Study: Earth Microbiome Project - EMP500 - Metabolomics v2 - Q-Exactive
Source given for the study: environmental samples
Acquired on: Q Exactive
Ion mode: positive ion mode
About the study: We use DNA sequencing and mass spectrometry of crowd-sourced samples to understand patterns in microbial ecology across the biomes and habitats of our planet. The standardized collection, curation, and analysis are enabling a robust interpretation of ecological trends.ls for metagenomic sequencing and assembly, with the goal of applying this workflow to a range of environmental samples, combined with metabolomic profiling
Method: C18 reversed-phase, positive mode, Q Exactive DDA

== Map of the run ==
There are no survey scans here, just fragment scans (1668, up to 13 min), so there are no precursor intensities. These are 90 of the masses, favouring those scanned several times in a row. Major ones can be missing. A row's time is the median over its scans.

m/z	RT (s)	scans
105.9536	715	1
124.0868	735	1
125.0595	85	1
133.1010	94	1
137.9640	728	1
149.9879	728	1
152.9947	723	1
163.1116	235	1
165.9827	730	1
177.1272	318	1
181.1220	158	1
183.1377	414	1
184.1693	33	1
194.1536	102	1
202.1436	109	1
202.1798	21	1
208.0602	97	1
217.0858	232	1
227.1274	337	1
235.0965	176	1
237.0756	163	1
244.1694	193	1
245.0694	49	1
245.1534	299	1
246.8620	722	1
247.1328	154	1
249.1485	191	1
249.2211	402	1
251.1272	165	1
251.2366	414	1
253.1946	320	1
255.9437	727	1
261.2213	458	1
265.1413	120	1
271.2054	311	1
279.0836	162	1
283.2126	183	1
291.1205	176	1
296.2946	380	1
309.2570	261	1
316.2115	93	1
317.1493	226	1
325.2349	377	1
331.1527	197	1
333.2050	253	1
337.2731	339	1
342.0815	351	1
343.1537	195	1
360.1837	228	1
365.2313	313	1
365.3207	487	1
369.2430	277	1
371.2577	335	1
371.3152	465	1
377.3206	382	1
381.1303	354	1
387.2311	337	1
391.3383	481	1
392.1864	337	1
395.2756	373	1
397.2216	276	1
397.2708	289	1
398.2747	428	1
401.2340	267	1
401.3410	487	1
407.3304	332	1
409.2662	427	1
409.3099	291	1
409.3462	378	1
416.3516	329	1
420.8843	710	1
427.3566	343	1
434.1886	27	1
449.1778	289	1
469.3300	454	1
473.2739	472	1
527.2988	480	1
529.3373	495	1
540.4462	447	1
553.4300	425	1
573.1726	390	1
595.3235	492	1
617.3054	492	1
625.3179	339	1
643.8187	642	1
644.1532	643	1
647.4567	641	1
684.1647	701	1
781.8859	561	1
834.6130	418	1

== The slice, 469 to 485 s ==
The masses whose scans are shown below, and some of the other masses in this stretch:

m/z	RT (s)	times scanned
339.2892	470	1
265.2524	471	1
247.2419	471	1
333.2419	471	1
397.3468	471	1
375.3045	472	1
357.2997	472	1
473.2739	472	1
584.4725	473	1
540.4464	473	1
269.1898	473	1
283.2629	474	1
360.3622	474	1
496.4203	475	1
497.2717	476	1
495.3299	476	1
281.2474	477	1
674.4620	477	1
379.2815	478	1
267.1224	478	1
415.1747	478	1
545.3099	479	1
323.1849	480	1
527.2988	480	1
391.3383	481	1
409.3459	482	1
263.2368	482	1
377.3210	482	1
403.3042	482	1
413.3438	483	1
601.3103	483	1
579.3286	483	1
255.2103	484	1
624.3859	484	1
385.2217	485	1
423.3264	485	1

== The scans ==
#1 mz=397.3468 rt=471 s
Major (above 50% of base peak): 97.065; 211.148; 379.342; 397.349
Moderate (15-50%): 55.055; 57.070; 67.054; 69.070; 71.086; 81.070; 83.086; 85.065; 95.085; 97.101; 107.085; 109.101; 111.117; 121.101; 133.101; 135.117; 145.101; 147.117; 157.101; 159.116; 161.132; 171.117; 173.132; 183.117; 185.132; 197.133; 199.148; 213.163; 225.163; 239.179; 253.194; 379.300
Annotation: Small ions: 173.132 C13H17+, 171.117 C13H15+, 161.132 C12H17+, 159.116 C12H15+, 157.101 C12H13+, 147.117 C11H15+, 145.101 C11H13+, 135.117 C10H15+, 111.117 C8H15+, 109.101 C8H13+, 107.085 C8H11+, 97.101 C7H13+, 97.065 C6H9O+, 95.085 C7H11+, 85.065 C5H9O+, 83.086 C6H11+, 81.070 C6H9+, 71.086 C5H11+, 69.070 C5H9+, 67.054 C5H7+.

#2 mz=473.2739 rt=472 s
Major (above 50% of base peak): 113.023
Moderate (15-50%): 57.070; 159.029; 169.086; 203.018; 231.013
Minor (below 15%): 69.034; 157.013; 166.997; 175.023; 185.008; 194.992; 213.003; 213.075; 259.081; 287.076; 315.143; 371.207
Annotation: C24H41O9+; most likely C24H40O9 as [M+H]+. No structure assigned. (p = 0.82).
Chance of each structure for C24H40O9 [M+H]+: 15% tetrabutyl oxolane-2,3,4,5-tetracarboxylate, CCCCOC(=O)C1OC(C(=O)OCCCC)C(C(=O)OCCCC)C1C(=O)OCCCC; 13% tetrakis(2-methylpropyl) oxolane-2,3,4,5-tetracarboxylate, CC(C)COC(=O)C1OC(C(=O)OCC(C)C)C(C(=O)OCC(C)C)C1C(=O)OCC(C)C; 72% none of these
Annotated peaks: 315.143 = C15H23O7+ (C9H18O2 lost); 287.076 = C12H15O8+ (C12H26O lost); 259.081 = C11H15O7+; 231.013 = C8H7O8+; 203.018 = C7H7O7+; 185.008 = C7H5O6+; 169.086 = C9H13O3+; 159.029 = C6H7O5+; 157.013 = C6H5O5+; 113.023 = C5H5O3+; 69.034 = C4H5O+; 57.070 = C4H9+

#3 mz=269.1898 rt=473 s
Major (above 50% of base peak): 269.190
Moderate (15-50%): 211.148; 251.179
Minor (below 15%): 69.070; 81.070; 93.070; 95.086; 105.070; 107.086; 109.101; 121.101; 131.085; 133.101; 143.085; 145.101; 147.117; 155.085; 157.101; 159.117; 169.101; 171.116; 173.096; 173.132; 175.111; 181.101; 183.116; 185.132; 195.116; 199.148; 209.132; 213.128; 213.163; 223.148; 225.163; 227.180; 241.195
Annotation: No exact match. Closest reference: Dehydroepiandrosterone, CC12CCC3C(CC=C4CC(O)CCC43C)C1CCC2=O ([M+H-H2O]+ 271.2056), shifted by -2.0157 (-H2). That gives C19H25O+. Treat the relationship as a lead only.
Annotated peaks: 269.190 = C19H25O+ (precursor); 251.179 = C19H23+ (H2O lost); 241.195 = C18H25+ (CO lost); 227.180 = C17H23+ (C2H2O lost); 225.163 = C17H21+ (C2H4O lost); 223.148 = C17H19+ (C2H6O lost); 213.163 = C16H21+ (C3H4O lost); 213.128 = C15H17O+ (C4H8 lost); 211.148 = C16H19+ (C3H6O lost); 209.132 = C16H17+ (C3H8O lost); 199.148 = C15H19+ (C4H6O lost); 195.116 = C15H15+ (C4H10O lost); 185.132 = C14H17+ (C5H8O lost); 183.116 = C14H15+ (C5H10O lost); 181.101 = C14H13+ (C5H12O lost); 175.111 = C12H15O+ (C7H10 lost); 173.132 = C13H17+ (C6H8O lost); 173.096 = C12H13O+ (C7H12 lost); 171.116 = C13H15+ (C6H10O lost); 169.101 = C13H13+ (C6H12O lost); 159.117 = C12H15+ (C7H10O lost); 157.101 = C12H13+ (C7H12O lost); 155.085 = C12H11+ (C7H14O lost); 147.117 = C11H15+ (C8H10O lost); 145.101 = C11H13+ (C8H12O lost); 143.085 = C11H11+ (C8H14O lost); 131.085 = C10H11+ (C9H14O lost); 109.101 = C8H13+ (C11H12O lost); 107.086 = C8H11+ (C11H14O lost); 105.070 = C8H9+ (C11H16O lost); 95.086 = C7H11+ (C12H14O lost); 93.070 = C7H9+ (C12H16O lost); 81.070 = C6H9+ (C13H16O lost)

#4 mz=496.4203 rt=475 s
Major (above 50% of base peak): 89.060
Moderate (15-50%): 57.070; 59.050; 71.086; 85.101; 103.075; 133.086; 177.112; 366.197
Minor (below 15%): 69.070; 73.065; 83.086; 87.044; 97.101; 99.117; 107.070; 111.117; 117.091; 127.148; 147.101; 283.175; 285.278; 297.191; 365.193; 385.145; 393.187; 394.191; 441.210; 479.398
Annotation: Tentatively 3,6,9,12,15,18-Hexaoxadotriacontan-1-ol, CCCCCCCCCCCCCCOCCOCCOCCOCCOCCOCCO or a related isomer (C26H54O7, [M+NH4]+). (p = 0.56).
Annotated peaks: 297.191 = C13H29O7+ (C13H29N lost); 283.175 = C12H27O7+; 147.101 = C7H15O3+; 103.075 = C5H11O2+; 97.101 = C7H13+; 85.101 = C6H13+; 83.086 = C6H11+; 73.065 = C4H9O+; 71.086 = C5H11+; 59.050 = C3H7O+; 57.070 = C4H9+

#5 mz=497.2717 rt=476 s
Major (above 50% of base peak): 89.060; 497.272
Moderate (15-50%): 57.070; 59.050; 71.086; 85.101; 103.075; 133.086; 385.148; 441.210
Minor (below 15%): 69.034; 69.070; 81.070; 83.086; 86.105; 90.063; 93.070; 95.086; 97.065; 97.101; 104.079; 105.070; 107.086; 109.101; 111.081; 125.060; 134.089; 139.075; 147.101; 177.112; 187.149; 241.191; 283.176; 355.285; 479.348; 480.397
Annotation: C24H42NaO9+; most likely C24H42O9 as [M+Na]+. No structure assigned. This scan alone may not settle the call. (p = 0.86).
Annotated peaks: 497.272 = C24H42NaO9+ (precursor); 441.210 = C20H34NaO9+ (C4H8 lost); 355.285 = C21H39O4+ (C3H3NaO5 lost); 283.176 = C12H27O7+; 177.112 = C8H17O4+; 147.101 = C7H15O3+; 139.075 = C8H11O2+; 125.060 = C7H9O2+; 111.081 = C7H11O+; 109.101 = C8H13+; 107.086 = C8H11+; 105.070 = C8H9+; 103.075 = C5H11O2+; 97.101 = C7H13+; 97.065 = C6H9O+; 95.086 = C7H11+; 93.070 = C7H9+; 89.060 = C4H9O2+; 85.101 = C6H13+; 83.086 = C6H11+; 81.070 = C6H9+; 71.086 = C5H11+; 69.070 = C5H9+; 69.034 = C4H5O+; 59.050 = C3H7O+; 57.070 = C4H9+

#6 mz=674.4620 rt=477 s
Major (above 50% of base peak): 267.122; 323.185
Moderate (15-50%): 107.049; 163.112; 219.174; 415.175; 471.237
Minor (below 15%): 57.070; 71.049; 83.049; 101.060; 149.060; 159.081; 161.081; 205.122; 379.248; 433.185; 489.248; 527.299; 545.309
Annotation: [M+NH4]+ of C39H60O8, probably CC(C)(C)c1cc(CCC(=O)OCC(CO)(CO)COC(=O)CCc2cc(C(C)(C)C)c(O)c(C(C)(C)C)c2)cc(C(C)(C)C)c1O. (p = 0.77). Likely class: Benzene and substituted derivatives.
Chance of each structure for C39H60O8 [M+NH4]+: 77% CC(C)(C)c1cc(CCC(=O)OCC(CO)(CO)COC(=O)CCc2cc(C(C)(C)C)c(O)c(C(C)(C)C)c2)cc(C(C)(C)C)c1O; 23% none of these
Annotated peaks: 489.248 = C27H37O8+ (C12H27N lost); 433.185 = C23H29O8+; 323.185 = C18H27O5+; 267.122 = C14H19O5+; 219.174 = C15H23O+ (*Cc1cc(C(C)(C)C)c(O)c(C(C)(C)C)c1); 163.112 = C11H15O+; 161.081 = C7H13O4+; 149.060 = C9H9O2+; 107.049 = C7H7O+ hydroxybenzyl; 101.060 = C5H9O2+; 83.049 = C5H7O+

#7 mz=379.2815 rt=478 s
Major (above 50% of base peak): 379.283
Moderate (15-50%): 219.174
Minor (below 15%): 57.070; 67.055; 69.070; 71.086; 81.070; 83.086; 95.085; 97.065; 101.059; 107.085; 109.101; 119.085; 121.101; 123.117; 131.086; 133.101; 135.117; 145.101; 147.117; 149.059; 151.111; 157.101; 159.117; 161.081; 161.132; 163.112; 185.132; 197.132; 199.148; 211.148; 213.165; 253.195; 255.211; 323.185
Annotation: The ion is C21H40NaO4+. This scan alone may not settle the call.

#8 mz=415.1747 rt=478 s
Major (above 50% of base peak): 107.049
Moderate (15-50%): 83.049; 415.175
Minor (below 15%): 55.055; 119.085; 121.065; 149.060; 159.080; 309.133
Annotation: Ion formula probably C23H27O7+. This scan alone may not settle the call. (p = 0.75).
Annotated peaks: 415.175 = C23H27O7+ (precursor); 159.080 = C11H11O+; 121.065 = C8H9O+; 119.085 = C9H11+; 107.049 = C7H7O+; 83.049 = C5H7O+

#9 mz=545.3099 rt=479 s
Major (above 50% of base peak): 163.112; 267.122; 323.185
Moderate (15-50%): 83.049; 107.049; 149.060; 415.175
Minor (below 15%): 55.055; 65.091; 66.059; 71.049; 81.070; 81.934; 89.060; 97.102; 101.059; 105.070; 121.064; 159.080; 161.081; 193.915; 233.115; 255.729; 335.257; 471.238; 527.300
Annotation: The ion is C31H45O8+. (p = 1.00).
Annotated peaks: 527.300 = C31H43O7+ (H2O lost); 471.238 = C27H35O7+ (C4H10O lost); 415.175 = C23H27O7+ (C8H18O lost); 323.185 = C18H27O5+; 267.122 = C14H19O5+; 163.112 = C11H15O+; 161.081 = C7H13O4+; 159.080 = C11H11O+; 149.060 = C9H9O2+; 107.049 = C7H7O+; 101.059 = C5H9O2+; 83.049 = C5H7O+; 71.049 = C4H7O+

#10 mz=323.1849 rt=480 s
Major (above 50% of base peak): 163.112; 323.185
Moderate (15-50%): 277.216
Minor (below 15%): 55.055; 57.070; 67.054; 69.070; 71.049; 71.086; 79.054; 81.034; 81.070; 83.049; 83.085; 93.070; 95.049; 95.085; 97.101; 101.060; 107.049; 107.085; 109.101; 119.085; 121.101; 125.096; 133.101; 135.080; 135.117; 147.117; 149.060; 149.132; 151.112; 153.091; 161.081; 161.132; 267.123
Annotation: Ion formula probably C18H27O5+. The call may need more than this one scan. (p = 0.60).
Annotated peaks: 323.185 = C18H27O5+ (precursor); 267.123 = C14H19O5+ (C4H8 lost); 163.112 = C11H15O+ (C7H12O4 lost); 161.081 = C7H13O4+ (C11H14O lost); 151.112 = C10H15O+ (C8H12O4 lost); 149.132 = C11H17+ (C7H10O5 lost); 149.060 = C9H9O2+ (C9H18O3 lost); 135.117 = C10H15+ (C8H12O5 lost); 125.096 = C8H13O+ (C10H14O4 lost); 109.101 = C8H13+; 107.085 = C8H11+; 107.049 = C7H7O+; 101.060 = C5H9O2+; 95.085 = C7H11+; 95.049 = C6H7O+; 93.070 = C7H9+; 83.085 = C6H11+; 83.049 = C5H7O+; 81.070 = C6H9+; 79.054 = C6H7+; 71.049 = C4H7O+; 69.070 = C5H9+; 67.054 = C5H7+; 57.070 = C4H9+; 55.055 = C4H7+

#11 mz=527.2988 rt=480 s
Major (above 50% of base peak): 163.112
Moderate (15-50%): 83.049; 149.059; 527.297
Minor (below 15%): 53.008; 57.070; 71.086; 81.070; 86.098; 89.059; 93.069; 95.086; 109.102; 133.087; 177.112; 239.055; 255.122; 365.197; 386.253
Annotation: Ion formula probably C29H44NaO7+. This scan alone may not settle the call. (p = 0.61).
Annotated peaks: 527.297 = C29H44NaO7+ (precursor); 255.122 = C13H19O5+; 239.055 = C11H11O6+; 163.112 = C11H15O+; 149.059 = C9H9O2+; 109.102 = C8H13+; 95.086 = C7H11+; 83.049 = C5H7O+; 81.070 = C6H9+; 71.086 = C5H11+; 57.070 = C4H9+

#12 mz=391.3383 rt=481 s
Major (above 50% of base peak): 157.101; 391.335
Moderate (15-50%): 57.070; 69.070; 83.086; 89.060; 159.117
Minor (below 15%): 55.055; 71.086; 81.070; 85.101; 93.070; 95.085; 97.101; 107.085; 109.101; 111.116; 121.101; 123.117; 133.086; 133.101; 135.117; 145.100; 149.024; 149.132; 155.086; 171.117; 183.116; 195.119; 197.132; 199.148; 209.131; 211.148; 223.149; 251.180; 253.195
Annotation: Small ions: 171.117 C13H15+, 159.117 C12H15+, 157.101 C12H13+, 149.132 C11H17+, 135.117 C10H15+, 109.101 C8H13+, 107.085 C8H11+, 97.101 C7H13+, 95.085 C7H11+, 93.070 C7H9+, 89.060 C4H9O2+, 85.101 C6H13+, 83.086 C6H11+, 81.070 C6H9+, 71.086 C5H11+, 69.070 C5H9+, 57.070 C4H9+. Often a marker: 89.060 (polyethylene glycol unit); isomers are possible.

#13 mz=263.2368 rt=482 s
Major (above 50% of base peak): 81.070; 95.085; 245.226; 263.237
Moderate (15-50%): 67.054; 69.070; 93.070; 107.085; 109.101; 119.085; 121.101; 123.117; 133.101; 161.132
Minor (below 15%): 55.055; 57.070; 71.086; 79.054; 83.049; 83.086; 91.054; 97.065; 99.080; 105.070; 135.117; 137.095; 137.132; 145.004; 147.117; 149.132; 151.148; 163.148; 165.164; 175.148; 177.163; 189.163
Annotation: The ion is C18H31O+. (p = 1.00). Likely class: Fatty Acyls.
Annotated peaks: 263.237 = C18H31O+ (precursor); 245.226 = C18H29+ (H2O lost); 189.163 = C14H21+ (C4H10O lost); 177.163 = C13H21+ (C5H10O lost); 175.148 = C13H19+ (C5H12O lost); 165.164 = C12H21+ (C6H10O lost); 163.148 = C12H19+ (C6H12O lost); 161.132 = C12H17+ (C6H14O lost); 151.148 = C11H19+ (C7H12O lost); 149.132 = C11H17+ (C7H14O lost); 147.117 = C11H15+ (C7H16O lost); 137.132 = C10H17+ (C8H14O lost); 137.095 = C9H13O+ (C9H18 lost); 135.117 = C10H15+ (C8H16O lost); 123.117 = C9H15+ (C9H16O lost); 119.085 = C9H11+ (C9H20O lost); 109.101 = C8H13+ (C10H18O lost); 107.085 = C8H11+ (C10H20O lost); 105.070 = C8H9+ (C10H22O lost); 99.080 = C6H11O+ (C12H20 lost); 97.065 = C6H9O+ (C12H22 lost); 95.085 = C7H11+ (C11H20O lost); 93.070 = C7H9+ (C11H22O lost); 91.054 = C7H7+ (C11H24O lost); 83.086 = C6H11+ (C12H20O lost); 83.049 = C5H7O+ (C13H24 lost); 81.070 = C6H9+ (C12H22O lost); 79.054 = C6H7+ (C12H24O lost); 71.086 = C5H11+ (C13H20O lost); 69.070 = C5H9+ (C13H22O lost); 67.054 = C5H7+ (C13H24O lost); 57.070 = C4H9+; 55.055 = C4H7+

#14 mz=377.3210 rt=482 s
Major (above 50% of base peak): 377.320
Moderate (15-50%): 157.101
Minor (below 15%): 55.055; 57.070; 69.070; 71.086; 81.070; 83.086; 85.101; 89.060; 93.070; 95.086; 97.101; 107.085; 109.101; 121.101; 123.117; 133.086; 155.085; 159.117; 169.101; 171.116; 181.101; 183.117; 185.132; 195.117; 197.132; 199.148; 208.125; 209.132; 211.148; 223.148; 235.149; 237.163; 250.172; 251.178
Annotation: C28H41+; most likely C28H44O2 as [M+H-2H2O]+. No structure assigned. (p = 0.73).
Annotated peaks: 377.320 = C28H41+ (precursor); 251.178 = C19H23+ (C9H18 lost); 250.172 = C19H22+•; 237.163 = C18H21+ (C10H20 lost); 235.149 = C18H19+ (C10H22 lost); 223.148 = C17H19+ (C11H22 lost); 211.148 = C16H19+ (C12H22 lost); 209.132 = C16H17+ (C12H24 lost); 199.148 = C15H19+ (C13H22 lost); 197.132 = C15H17+ (C13H24 lost); 195.117 = C15H15+ (C13H26 lost); 185.132 = C14H17+ (C14H24 lost); 183.117 = C14H15+ (C14H26 lost); 181.101 = C14H13+ (C14H28 lost); 171.116 = C13H15+; 169.101 = C13H13+; 159.117 = C12H15+; 157.101 = C12H13+; 155.085 = C12H11+; 123.117 = C9H15+; 109.101 = C8H13+; 107.085 = C8H11+; 97.101 = C7H13+; 95.086 = C7H11+; 93.070 = C7H9+; 85.101 = C6H13+; 83.086 = C6H11+; 81.070 = C6H9+; 71.086 = C5H11+; 69.070 = C5H9+; 57.070 = C4H9+; 55.055 = C4H7+

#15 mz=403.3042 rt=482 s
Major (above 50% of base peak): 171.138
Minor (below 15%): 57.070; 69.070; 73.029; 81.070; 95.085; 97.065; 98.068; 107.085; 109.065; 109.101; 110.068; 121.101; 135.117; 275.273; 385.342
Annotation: The ion is C22H43O6+. (p = 1.00).
Chance of each structure for C22H42O6 [M+H]+: 43% Triethylene glycol bis(2-ethylhexanoate), CCCCC(CC)C(=O)OCCOCCOCCOC(=O)C(CC)CCCC; 3% CCCCC(CC)C(=O)OC(C)OCCOC(C)OC(=O)C(CC)CCCC; 3% Span 40, CCCCCCCCCCCCCCCC(=O)OCC(O)C1OCC(O)C1O; 3% CCCC(CCC)C(=O)OCCOCCOCCOC(=O)C(CCC)CCC (in silico); 48% none of these
Annotated peaks: 171.138 = C10H19O2+; 135.117 = C10H15+; 109.065 = C7H9O+; 97.065 = C6H9O+; 57.070 = C4H9+

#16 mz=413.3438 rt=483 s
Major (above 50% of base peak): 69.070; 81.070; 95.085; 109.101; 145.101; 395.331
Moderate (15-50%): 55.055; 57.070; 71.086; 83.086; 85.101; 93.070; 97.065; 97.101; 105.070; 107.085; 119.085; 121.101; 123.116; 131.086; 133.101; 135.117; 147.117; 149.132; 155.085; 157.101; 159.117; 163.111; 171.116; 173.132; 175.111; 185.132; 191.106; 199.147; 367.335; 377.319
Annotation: Small ions: 173.132 C13H17+, 171.116 C13H15+, 163.111 C11H15O+, 159.117 C12H15+, 157.101 C12H13+, 155.085 C12H11+, 149.132 C11H17+, 147.117 C11H15+, 145.101 C11H13+, 135.117 C10H15+, 131.086 C10H11+, 123.116 C9H15+, 119.085 C9H11+, 109.101 C8H13+, 107.085 C8H11+, 105.070 C8H9+, 97.101 C7H13+, 97.065 C6H9O+, 95.085 C7H11+, 93.070 C7H9+, 85.101 C6H13+, 83.086 C6H11+, 81.070 C6H9+, 71.086 C5H11+, 69.070 C5H9+, 57.070 C4H9+, 55.055 C4H7+.

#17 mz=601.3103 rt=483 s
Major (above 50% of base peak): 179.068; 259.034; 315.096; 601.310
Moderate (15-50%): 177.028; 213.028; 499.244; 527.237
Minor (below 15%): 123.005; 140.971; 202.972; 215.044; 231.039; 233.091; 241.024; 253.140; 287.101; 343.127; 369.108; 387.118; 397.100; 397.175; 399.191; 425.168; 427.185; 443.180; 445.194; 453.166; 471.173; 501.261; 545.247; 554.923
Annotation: C28H51NaO10P+; most likely C28H51O10P as [M+Na]+. No structure assigned. (p = 0.82).
Annotated peaks: 601.310 = C28H51NaO10P+ (precursor); 545.247 = C24H43NaO10P+ (C4H8 lost); 527.237 = C24H41NaO9P+ (C4H10O lost); 501.261 = C25H42O8P+; 443.180 = C19H33NaO8P+ (C9H18O2 lost); 397.175 = C18H31NaO6P+; 315.096 = C12H21NaO6P+; 287.101 = C11H21NaO5P+; 259.034 = C8H13NaO6P+; 241.024 = C8H11NaO5P+; 233.091 = C8H19NaO4P+; 231.039 = C7H13NaO5P+; 215.044 = C7H13NaO4P+; 213.028 = C7H11NaO4P+; 179.068 = C8H12NaO3+; 177.028 = C4H11NaO4P+

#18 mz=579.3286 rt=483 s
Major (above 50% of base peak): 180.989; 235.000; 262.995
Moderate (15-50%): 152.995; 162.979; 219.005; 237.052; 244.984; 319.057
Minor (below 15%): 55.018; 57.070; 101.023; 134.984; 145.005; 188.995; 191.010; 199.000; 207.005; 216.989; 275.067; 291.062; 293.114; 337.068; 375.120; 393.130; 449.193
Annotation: Comes out with scan 17, and together they fit one molecule, C28H51O10P, as [M+Na]+ there and [M+H]+ here. So this ion is probably C28H52O10P+.
Chance of each structure for C28H51O10P [M+H]+: 18% CCCCOC(=O)CC(C(=O)OCCCC)P(=O)(OCCCC)C(CC(=O)OCCCC)C(=O)OCCCC (in silico); 82% none of these
Annotated peaks: 449.193 = C20H34O9P+ (C8H18O lost); 393.130 = C16H26O9P+ (C12H26O lost); 293.114 = C12H22O6P+; 262.995 = C8H8O8P+; 244.984 = C8H6O7P+; 237.052 = C8H14O6P+; 235.000 = C7H8O7P+; 219.005 = C7H8O6P+; 216.989 = C7H6O6P+; 207.005 = C6H8O6P+; 191.010 = C6H8O5P+; 188.995 = C6H6O5P+; 180.989 = C4H6O6P+; 162.979 = C4H4O5P+; 152.995 = C3H6O5P+; 145.005 = C5H6O3P+; 57.070 = C4H9+; 55.018 = C3H3O+

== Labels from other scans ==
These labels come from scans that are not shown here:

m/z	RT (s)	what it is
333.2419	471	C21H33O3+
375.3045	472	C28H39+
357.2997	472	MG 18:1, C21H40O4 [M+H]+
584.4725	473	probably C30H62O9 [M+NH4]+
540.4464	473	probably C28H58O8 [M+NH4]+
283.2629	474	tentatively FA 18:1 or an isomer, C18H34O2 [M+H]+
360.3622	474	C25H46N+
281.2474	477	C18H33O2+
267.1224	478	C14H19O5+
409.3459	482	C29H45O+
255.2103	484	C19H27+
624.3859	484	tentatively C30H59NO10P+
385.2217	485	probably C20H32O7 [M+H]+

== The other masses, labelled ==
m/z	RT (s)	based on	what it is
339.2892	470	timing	probably [M+H-H2O]+ of the molecule that gives 357.2997 (MG 18:1)
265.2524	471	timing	probably [M+H-H2O]+ of the molecule that gives 283.2629 (tentatively FA 18:1 or an isomer)
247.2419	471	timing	probably [M+H-2H2O]+ of the molecule that gives 283.2629 (tentatively FA 18:1 or an isomer)
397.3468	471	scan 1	not assigned
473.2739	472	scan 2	probably C24H40O9 [M+H]+
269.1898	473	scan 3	C19H25O+
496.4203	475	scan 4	tentatively 3,6,9,12,15,18-Hexaoxadotriacontan-1-ol or an isomer, C26H54O7 [M+NH4]+, usually a lab contaminant
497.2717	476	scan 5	probably C24H42O9 [M+Na]+
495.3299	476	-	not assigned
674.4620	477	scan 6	likely CC(C)(C)c1cc(CCC(=O)OCC(CO)(CO)COC(=O)CCc2cc(C(C)(C)C)c(O)c(C(C)(C)C)c2)cc(C(C)(C)C)c1O, C39H60O8 [M+NH4]+, usually a lab contaminant
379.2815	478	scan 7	probably C21H40NaO4+
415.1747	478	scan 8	tentatively C23H27O7+
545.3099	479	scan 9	C31H45O8+
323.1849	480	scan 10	tentatively C18H27O5+
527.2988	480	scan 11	tentatively C29H44NaO7+
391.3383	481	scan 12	not assigned
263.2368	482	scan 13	C18H31O+
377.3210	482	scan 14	probably C28H44O2 [M+H-2H2O]+
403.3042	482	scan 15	C22H43O6+
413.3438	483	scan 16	not assigned
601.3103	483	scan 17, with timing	probably [M+Na]+ of the molecule that gives 579.3286 (C28H51O10P)
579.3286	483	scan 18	probably C28H51O10P [M+H]+
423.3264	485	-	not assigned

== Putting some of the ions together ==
- At 472 s, 2 masses probably come from one molecule, MG 18:1 (C21H40O4): 357.2997 [M+H]+ and 339.2892 [M+H-H2O]+.
- At 474 s, 3 masses probably come from one molecule, tentatively FA 18:1 or an isomer (C18H34O2): 283.2629 [M+H]+, 265.2524 [M+H-H2O]+ and 247.2419 [M+H-2H2O]+.
- At 483 s, 2 masses probably come from one molecule, C28H51O10P: 579.3286 [M+H]+ and 601.3103 [M+Na]+.